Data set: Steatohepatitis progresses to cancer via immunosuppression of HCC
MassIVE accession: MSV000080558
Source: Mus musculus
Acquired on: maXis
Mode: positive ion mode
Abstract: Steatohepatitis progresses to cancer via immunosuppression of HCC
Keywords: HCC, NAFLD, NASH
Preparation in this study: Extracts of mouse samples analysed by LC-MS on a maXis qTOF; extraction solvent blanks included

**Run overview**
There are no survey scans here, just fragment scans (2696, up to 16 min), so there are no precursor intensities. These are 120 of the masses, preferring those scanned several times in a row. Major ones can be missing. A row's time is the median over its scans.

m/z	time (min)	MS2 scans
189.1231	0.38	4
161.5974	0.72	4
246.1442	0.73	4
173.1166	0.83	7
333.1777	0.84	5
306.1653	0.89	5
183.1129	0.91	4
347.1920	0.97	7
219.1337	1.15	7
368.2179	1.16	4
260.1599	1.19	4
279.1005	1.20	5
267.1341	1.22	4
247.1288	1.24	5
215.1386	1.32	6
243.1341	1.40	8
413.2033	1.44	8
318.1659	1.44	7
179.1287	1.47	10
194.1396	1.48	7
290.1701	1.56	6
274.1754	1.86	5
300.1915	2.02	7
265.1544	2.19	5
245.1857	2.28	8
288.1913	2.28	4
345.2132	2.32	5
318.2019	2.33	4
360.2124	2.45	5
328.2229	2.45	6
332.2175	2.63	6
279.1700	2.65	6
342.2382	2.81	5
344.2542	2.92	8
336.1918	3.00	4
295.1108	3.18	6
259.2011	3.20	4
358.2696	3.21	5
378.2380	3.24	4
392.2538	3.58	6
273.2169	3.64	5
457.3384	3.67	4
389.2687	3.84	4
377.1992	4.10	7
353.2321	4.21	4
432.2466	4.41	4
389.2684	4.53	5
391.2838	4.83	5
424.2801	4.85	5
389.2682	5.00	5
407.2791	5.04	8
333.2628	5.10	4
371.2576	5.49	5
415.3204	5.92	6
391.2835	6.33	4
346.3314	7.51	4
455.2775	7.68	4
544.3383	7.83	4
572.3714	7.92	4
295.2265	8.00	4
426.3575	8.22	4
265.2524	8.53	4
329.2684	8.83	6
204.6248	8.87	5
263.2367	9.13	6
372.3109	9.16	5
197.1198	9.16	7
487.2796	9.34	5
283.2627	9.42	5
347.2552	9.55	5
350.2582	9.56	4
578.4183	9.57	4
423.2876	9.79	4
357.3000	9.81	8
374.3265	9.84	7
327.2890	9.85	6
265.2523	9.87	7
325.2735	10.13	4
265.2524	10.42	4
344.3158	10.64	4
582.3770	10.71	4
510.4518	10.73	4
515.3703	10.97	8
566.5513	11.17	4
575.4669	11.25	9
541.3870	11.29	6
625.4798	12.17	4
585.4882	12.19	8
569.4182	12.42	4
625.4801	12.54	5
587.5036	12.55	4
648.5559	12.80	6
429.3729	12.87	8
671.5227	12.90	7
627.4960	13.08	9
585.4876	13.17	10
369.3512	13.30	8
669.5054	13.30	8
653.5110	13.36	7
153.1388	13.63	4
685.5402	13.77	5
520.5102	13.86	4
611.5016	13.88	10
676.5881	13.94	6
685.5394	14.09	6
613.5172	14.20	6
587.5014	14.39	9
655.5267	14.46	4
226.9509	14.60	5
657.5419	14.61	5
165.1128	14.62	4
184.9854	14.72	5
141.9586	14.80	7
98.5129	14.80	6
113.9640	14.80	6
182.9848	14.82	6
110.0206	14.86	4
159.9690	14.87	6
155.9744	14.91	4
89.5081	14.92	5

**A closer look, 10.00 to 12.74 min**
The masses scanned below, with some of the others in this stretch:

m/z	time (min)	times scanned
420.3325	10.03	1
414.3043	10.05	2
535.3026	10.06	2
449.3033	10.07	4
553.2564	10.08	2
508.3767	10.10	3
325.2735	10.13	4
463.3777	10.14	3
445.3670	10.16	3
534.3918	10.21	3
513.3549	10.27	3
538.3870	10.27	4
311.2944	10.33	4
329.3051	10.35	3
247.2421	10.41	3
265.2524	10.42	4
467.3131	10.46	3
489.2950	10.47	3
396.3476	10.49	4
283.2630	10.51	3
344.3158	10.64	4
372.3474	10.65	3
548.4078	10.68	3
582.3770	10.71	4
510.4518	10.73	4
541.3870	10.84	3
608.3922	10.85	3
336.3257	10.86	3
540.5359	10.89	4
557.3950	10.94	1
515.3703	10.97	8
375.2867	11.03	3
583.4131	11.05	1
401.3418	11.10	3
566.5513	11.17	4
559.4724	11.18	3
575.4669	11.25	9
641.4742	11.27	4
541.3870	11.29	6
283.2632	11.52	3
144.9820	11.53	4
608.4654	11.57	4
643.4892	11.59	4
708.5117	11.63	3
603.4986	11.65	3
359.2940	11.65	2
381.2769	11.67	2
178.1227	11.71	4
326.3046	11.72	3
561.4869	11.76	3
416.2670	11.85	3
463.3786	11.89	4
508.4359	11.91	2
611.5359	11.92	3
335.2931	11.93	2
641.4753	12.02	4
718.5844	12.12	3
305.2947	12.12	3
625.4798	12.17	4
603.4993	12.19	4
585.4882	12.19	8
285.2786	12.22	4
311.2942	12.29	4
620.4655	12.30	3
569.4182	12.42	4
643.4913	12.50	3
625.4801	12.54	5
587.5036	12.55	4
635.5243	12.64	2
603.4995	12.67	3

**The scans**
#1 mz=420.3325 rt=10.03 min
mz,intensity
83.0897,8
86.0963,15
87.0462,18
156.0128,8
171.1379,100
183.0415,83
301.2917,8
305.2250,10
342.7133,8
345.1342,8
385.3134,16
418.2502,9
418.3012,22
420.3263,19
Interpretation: Ion formula probably C22H46NO6+. This scan alone may not settle the call.

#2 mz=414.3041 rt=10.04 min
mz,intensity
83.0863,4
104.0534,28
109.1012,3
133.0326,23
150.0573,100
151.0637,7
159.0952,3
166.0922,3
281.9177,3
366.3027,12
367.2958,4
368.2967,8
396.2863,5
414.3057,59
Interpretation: The ion is C23H44NO3S+. This scan alone may not settle the call.

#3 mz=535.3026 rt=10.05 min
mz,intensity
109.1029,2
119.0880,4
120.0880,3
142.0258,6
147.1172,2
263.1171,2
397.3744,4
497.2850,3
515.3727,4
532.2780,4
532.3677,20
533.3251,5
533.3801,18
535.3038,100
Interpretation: Fragments with one fitting formula: 147.1172 C11H15+. No confident formula. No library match.

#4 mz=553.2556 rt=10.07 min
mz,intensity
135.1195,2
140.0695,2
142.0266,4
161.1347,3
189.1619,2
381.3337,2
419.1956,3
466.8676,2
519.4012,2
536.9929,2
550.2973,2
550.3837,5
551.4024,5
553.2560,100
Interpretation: Ion formula probably C34H34N4NaO2+. This ion alone may not settle the call.

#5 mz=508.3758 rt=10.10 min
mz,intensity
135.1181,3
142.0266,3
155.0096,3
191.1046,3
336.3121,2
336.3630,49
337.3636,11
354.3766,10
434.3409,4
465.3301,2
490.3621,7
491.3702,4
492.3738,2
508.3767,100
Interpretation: Likely the lipid LPE O-21:1 (C26H54NO6P, [M+H]+). Confidence 0.74.
Assigned peaks:
- 142.0266 = C2H9NO4P+
- 155.0096 = C3H8O5P+
- 336.3630 = C23H46N+
- 434.3409 = C23H49NO4P+
- 508.3767 = precursor

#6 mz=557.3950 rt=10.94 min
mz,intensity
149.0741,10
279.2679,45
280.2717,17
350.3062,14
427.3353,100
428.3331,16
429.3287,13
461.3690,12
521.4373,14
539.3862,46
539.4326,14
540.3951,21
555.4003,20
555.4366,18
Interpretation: Losses from the precursor: H2O to 539.3862. Formula candidates: C33H53N2O5+, score 0.91. Assuming C33H53N2O5+: fragments: 539.3862 C33H51N2O4+, 429.3287 C30H41N2+, 428.3331 C31H42N+, 427.3353 C32H43+, 350.3062 C22H40NO2+, 279.2679 C19H35O+. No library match.

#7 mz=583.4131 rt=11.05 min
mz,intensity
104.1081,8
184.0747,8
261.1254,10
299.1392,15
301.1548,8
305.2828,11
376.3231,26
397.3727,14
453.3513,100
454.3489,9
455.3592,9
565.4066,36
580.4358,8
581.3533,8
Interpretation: Ion formula probably C40H55O3+. This ion alone may not settle the call. Confidence 0.53.
Assigned peaks:
- 305.2828 = C21H37O+
- 453.3513 = C34H45+
- 565.4066 = C40H53O2+

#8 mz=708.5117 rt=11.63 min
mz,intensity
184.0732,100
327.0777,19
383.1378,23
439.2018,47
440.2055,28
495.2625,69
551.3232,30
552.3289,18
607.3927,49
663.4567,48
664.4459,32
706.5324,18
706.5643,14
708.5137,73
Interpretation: Losses from the precursor: C2H7N to 663.4567. No confident formula. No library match.

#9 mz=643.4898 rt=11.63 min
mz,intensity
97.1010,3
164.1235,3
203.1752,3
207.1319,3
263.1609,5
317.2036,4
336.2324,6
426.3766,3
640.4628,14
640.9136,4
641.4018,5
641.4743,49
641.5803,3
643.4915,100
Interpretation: Ion formula probably C38H68NaO6+. This scan alone may not settle the call.

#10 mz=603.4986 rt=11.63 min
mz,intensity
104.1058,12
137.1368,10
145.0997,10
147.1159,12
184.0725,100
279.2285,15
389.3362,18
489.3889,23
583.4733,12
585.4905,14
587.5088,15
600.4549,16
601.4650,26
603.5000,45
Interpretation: Losses from the precursor: H2O to 585.4905. No confident formula. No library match.

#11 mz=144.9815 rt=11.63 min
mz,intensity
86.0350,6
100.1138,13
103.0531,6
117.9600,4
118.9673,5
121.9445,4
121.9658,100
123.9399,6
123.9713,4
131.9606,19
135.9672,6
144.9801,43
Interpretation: Reads as inorganic or metal-containing ion. Confidence 0.80.

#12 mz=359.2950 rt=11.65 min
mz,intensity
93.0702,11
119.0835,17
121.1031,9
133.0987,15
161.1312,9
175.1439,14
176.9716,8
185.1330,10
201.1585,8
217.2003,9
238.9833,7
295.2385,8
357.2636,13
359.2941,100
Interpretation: Ion formula probably C24H39O2+. This scan alone may not settle the call.

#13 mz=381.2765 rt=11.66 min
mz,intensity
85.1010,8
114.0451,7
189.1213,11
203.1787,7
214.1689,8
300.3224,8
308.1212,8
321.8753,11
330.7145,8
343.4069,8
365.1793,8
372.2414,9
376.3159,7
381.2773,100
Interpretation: Ion formula probably C24H38NaO2+. This ion alone may not settle the call.

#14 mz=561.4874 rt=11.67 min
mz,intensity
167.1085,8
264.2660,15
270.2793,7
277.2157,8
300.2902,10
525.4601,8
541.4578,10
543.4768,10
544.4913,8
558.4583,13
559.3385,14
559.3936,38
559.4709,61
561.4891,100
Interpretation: Ion formula probably C36H65O4+.

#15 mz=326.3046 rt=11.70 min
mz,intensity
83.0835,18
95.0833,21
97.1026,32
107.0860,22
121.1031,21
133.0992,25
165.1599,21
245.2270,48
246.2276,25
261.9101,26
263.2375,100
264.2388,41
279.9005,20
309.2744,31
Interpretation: The ion is C20H40NO2+. Some main peaks are unassigned, so the spectrum may be mixed.

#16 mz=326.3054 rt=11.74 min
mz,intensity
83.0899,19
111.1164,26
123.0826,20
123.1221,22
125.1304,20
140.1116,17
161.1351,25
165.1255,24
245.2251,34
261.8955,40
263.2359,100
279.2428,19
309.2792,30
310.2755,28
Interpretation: The ion is C20H40NO2+. Some main peaks are unassigned, so the spectrum may be mixed.

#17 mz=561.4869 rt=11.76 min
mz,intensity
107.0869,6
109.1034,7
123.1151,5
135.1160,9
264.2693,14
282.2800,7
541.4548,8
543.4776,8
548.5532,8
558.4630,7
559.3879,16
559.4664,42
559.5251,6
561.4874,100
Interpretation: Ion formula probably C36H65O4+.

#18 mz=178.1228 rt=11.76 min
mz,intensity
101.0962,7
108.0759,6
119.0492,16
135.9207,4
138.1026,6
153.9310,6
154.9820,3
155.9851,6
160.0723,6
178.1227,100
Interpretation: Ion formula probably C11H16NO+.

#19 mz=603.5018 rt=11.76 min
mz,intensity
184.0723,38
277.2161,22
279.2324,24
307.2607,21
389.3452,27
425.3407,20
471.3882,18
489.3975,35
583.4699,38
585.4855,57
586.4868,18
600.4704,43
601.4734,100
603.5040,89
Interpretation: No confident formula. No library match.

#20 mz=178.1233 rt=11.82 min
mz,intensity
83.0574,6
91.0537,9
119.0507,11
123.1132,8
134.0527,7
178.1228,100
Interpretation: The ion is C11H16NO+. This scan alone may not settle the call.

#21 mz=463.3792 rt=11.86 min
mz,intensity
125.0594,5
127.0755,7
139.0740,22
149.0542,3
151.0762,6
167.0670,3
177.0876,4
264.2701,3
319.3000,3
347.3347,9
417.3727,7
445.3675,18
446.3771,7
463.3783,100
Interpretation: The ion is C29H51O4+. This scan alone may not settle the call. Confidence 0.92.
Assigned peaks:
- 125.0594 = C7H9O2+
- 127.0755 = C7H11O2+
- 151.0762 = C9H11O2+
- 319.3000 = C22H39O+
- 417.3727 = C28H49O2+
- 445.3675 = C29H49O3+
- 446.3771 = C29H50O3+•
- 463.3783 = precursor
Ranked candidates for C29H50O4 [M+H]+:
- Alpha-Tocospiro A, CC(=O)C1(O)C(C)=C(C)C(=O)C12CCC(C)(CCCC(C)CCCC(C)CCCC(C)C)O2 (0.17)
- CC1=C2CCC(C)(CCCC(C)CCCC(C)CCCC(C)C)OC23OC3(C)C(C)(O)C1=O (0.05)
- CC(=O)C12OC(C)(CCCC(C)CCCC(C)CCCC(C)C)CCC1(O)C(=O)C(C)=C2C (0.04)
- not listed (0.74)

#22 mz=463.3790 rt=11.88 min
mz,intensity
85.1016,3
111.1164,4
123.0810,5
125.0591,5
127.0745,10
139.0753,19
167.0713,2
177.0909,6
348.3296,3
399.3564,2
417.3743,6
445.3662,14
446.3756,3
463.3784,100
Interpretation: C29H51O4+; most likely C29H50O4 as [M+H]+. No structure assigned. Confidence 0.85.
Assigned peaks:
- 85.1016 = C6H13+
- 111.1164 = C8H15+
- 123.0810 = C8H11O+
- 125.0591 = C7H9O2+
- 127.0745 = C7H11O2+
- 139.0753 = C8H11O2+
- 167.0713 = C9H11O3+
- 177.0909 = C11H13O2+
- 417.3743 = C28H49O2+
- 445.3662 = C29H49O3+
- 446.3756 = C29H50O3+•
- 463.3784 = precursor
Ranked candidates for C29H50O4 [M+H]+:
- Alpha-Tocospiro A, CC(=O)C1(O)C(C)=C(C)C(=O)C12CCC(C)(CCCC(C)CCCC(C)CCCC(C)C)O2 (0.15)
- CC(=O)C12OC(C)(CCCC(C)CCCC(C)CCCC(C)C)CCC1(O)C(=O)C(C)=C2C (0.09)
- CC1=C(CCC(C)(O)CCCC(C)CCCC(C)CCCC(C)C)C(=O)C2(C)OC2(C)C1=O (0.05)
- CC1=C(C)C(=O)C2(C)OC(C)(CCCC(C)CCCC(C)CCCC(C)C)CCC2(O)C1=O (0.04)
- CC1=C(C)C(=O)C2(CCC(C)(O)CCCC(C)CCCC(C)CCCC(C)C)OC2(C)C1=O (0.04)
- not listed (0.63)

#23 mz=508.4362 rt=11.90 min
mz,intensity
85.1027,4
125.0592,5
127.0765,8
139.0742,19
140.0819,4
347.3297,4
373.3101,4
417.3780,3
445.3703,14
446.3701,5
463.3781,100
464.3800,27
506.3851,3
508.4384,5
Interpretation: Losses from the precursor: C2H7N to 463.3781. Formula candidates: C31H58NO4+, score 0.20. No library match.

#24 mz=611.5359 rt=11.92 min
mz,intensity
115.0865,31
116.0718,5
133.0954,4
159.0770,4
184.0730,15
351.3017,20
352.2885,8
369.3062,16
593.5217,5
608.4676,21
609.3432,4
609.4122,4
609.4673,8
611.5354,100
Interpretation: Fragments with one fitting formula: 159.0770 C6H11N2O3+, 115.0865 C5H11N2O+. No confident formula. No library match.

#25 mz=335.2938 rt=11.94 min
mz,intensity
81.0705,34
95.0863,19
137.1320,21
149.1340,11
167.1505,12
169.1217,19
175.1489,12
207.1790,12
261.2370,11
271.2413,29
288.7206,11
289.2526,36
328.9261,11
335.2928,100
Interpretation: Ion formula probably C22H39O2+.

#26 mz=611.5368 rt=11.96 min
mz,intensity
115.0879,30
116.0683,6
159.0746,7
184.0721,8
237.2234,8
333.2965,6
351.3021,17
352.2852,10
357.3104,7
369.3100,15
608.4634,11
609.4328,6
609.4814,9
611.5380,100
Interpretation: Ion formula probably C36H71N2O5+.

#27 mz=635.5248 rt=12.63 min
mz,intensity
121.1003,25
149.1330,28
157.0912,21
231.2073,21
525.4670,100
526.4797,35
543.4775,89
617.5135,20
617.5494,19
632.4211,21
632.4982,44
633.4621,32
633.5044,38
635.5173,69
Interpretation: Losses from the precursor: H2O to 617.5135. Fragments with one fitting formula: 149.1330 C11H17+. No confident formula. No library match.

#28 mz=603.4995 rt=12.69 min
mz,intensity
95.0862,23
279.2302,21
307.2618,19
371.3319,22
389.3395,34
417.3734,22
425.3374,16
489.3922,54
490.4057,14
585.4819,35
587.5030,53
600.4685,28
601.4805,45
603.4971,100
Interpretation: Ion formula probably C38H67O5+. This scan alone may not settle the call.

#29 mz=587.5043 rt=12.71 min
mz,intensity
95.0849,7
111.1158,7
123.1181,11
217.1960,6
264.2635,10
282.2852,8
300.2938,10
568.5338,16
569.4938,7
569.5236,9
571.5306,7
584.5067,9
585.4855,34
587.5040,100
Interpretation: Ion formula probably C38H67O4+.

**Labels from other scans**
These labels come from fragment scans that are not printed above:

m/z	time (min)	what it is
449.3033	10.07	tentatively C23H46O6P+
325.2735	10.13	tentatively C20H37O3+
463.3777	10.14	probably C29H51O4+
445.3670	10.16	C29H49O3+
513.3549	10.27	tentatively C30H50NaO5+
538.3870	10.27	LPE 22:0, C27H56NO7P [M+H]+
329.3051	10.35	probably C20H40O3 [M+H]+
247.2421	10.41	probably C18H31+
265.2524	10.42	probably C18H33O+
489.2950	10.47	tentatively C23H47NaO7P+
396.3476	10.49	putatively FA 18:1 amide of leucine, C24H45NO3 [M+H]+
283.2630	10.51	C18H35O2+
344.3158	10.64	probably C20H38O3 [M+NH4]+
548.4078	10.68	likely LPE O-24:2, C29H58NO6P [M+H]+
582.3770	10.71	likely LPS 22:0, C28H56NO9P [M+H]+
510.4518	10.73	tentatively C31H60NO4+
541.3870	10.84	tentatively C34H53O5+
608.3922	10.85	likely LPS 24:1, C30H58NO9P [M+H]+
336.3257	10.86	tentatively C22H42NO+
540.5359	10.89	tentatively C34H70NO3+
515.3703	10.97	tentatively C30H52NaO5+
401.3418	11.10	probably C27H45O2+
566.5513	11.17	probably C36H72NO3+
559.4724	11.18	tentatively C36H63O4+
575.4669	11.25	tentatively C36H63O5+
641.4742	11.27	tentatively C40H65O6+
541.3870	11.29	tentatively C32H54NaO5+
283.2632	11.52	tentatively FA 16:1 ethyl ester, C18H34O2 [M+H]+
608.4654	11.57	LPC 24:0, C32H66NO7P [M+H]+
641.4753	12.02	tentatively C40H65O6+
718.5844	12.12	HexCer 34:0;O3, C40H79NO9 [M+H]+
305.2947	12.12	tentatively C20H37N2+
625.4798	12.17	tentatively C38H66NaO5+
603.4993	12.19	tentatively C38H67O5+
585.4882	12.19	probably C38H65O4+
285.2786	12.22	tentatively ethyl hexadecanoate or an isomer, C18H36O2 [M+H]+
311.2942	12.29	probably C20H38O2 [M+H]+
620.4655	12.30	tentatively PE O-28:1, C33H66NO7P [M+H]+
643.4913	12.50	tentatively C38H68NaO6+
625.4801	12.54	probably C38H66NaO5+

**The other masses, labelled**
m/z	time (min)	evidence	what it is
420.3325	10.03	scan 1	tentatively C22H46NO6+
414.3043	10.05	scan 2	probably C23H44NO3S+
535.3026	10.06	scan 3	no label
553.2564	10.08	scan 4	tentatively C34H34N4NaO2+
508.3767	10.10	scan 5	likely LPE O-21:1, C26H54NO6P [M+H]+
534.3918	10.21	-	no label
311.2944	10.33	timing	probably [M+H-H2O]+ of the molecule that gives 329.3051 (C20H40O3)
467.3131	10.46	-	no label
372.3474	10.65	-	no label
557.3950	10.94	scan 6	no label
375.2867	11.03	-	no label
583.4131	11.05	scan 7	tentatively C40H55O3+
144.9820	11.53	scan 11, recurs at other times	probably an inorganic or metal-containing ion (perhaps background, or a peak's tail)
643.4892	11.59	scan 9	tentatively C38H68NaO6+
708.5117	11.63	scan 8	no label
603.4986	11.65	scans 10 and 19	no label
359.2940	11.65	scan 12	tentatively C24H39O2+
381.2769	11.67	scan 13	tentatively C24H38NaO2+
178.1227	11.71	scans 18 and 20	tentatively C11H16NO+
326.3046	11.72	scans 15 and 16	probably C20H40NO2+ (the spectrum may be mixed)
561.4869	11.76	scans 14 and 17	tentatively C36H65O4+
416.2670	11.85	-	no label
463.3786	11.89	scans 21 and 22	probably C29H50O4 [M+H]+
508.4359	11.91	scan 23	no label
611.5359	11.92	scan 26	tentatively C36H71N2O5+
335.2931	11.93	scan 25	tentatively C22H39O2+
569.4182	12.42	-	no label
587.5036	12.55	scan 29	tentatively C38H67O4+
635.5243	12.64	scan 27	no label
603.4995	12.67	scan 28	tentatively C38H67O5+

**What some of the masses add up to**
- At 10.35 min, 2 masses probably come from one molecule, C20H40O3: 329.3051 [M+H]+ and 311.2944 [M+H-H2O]+.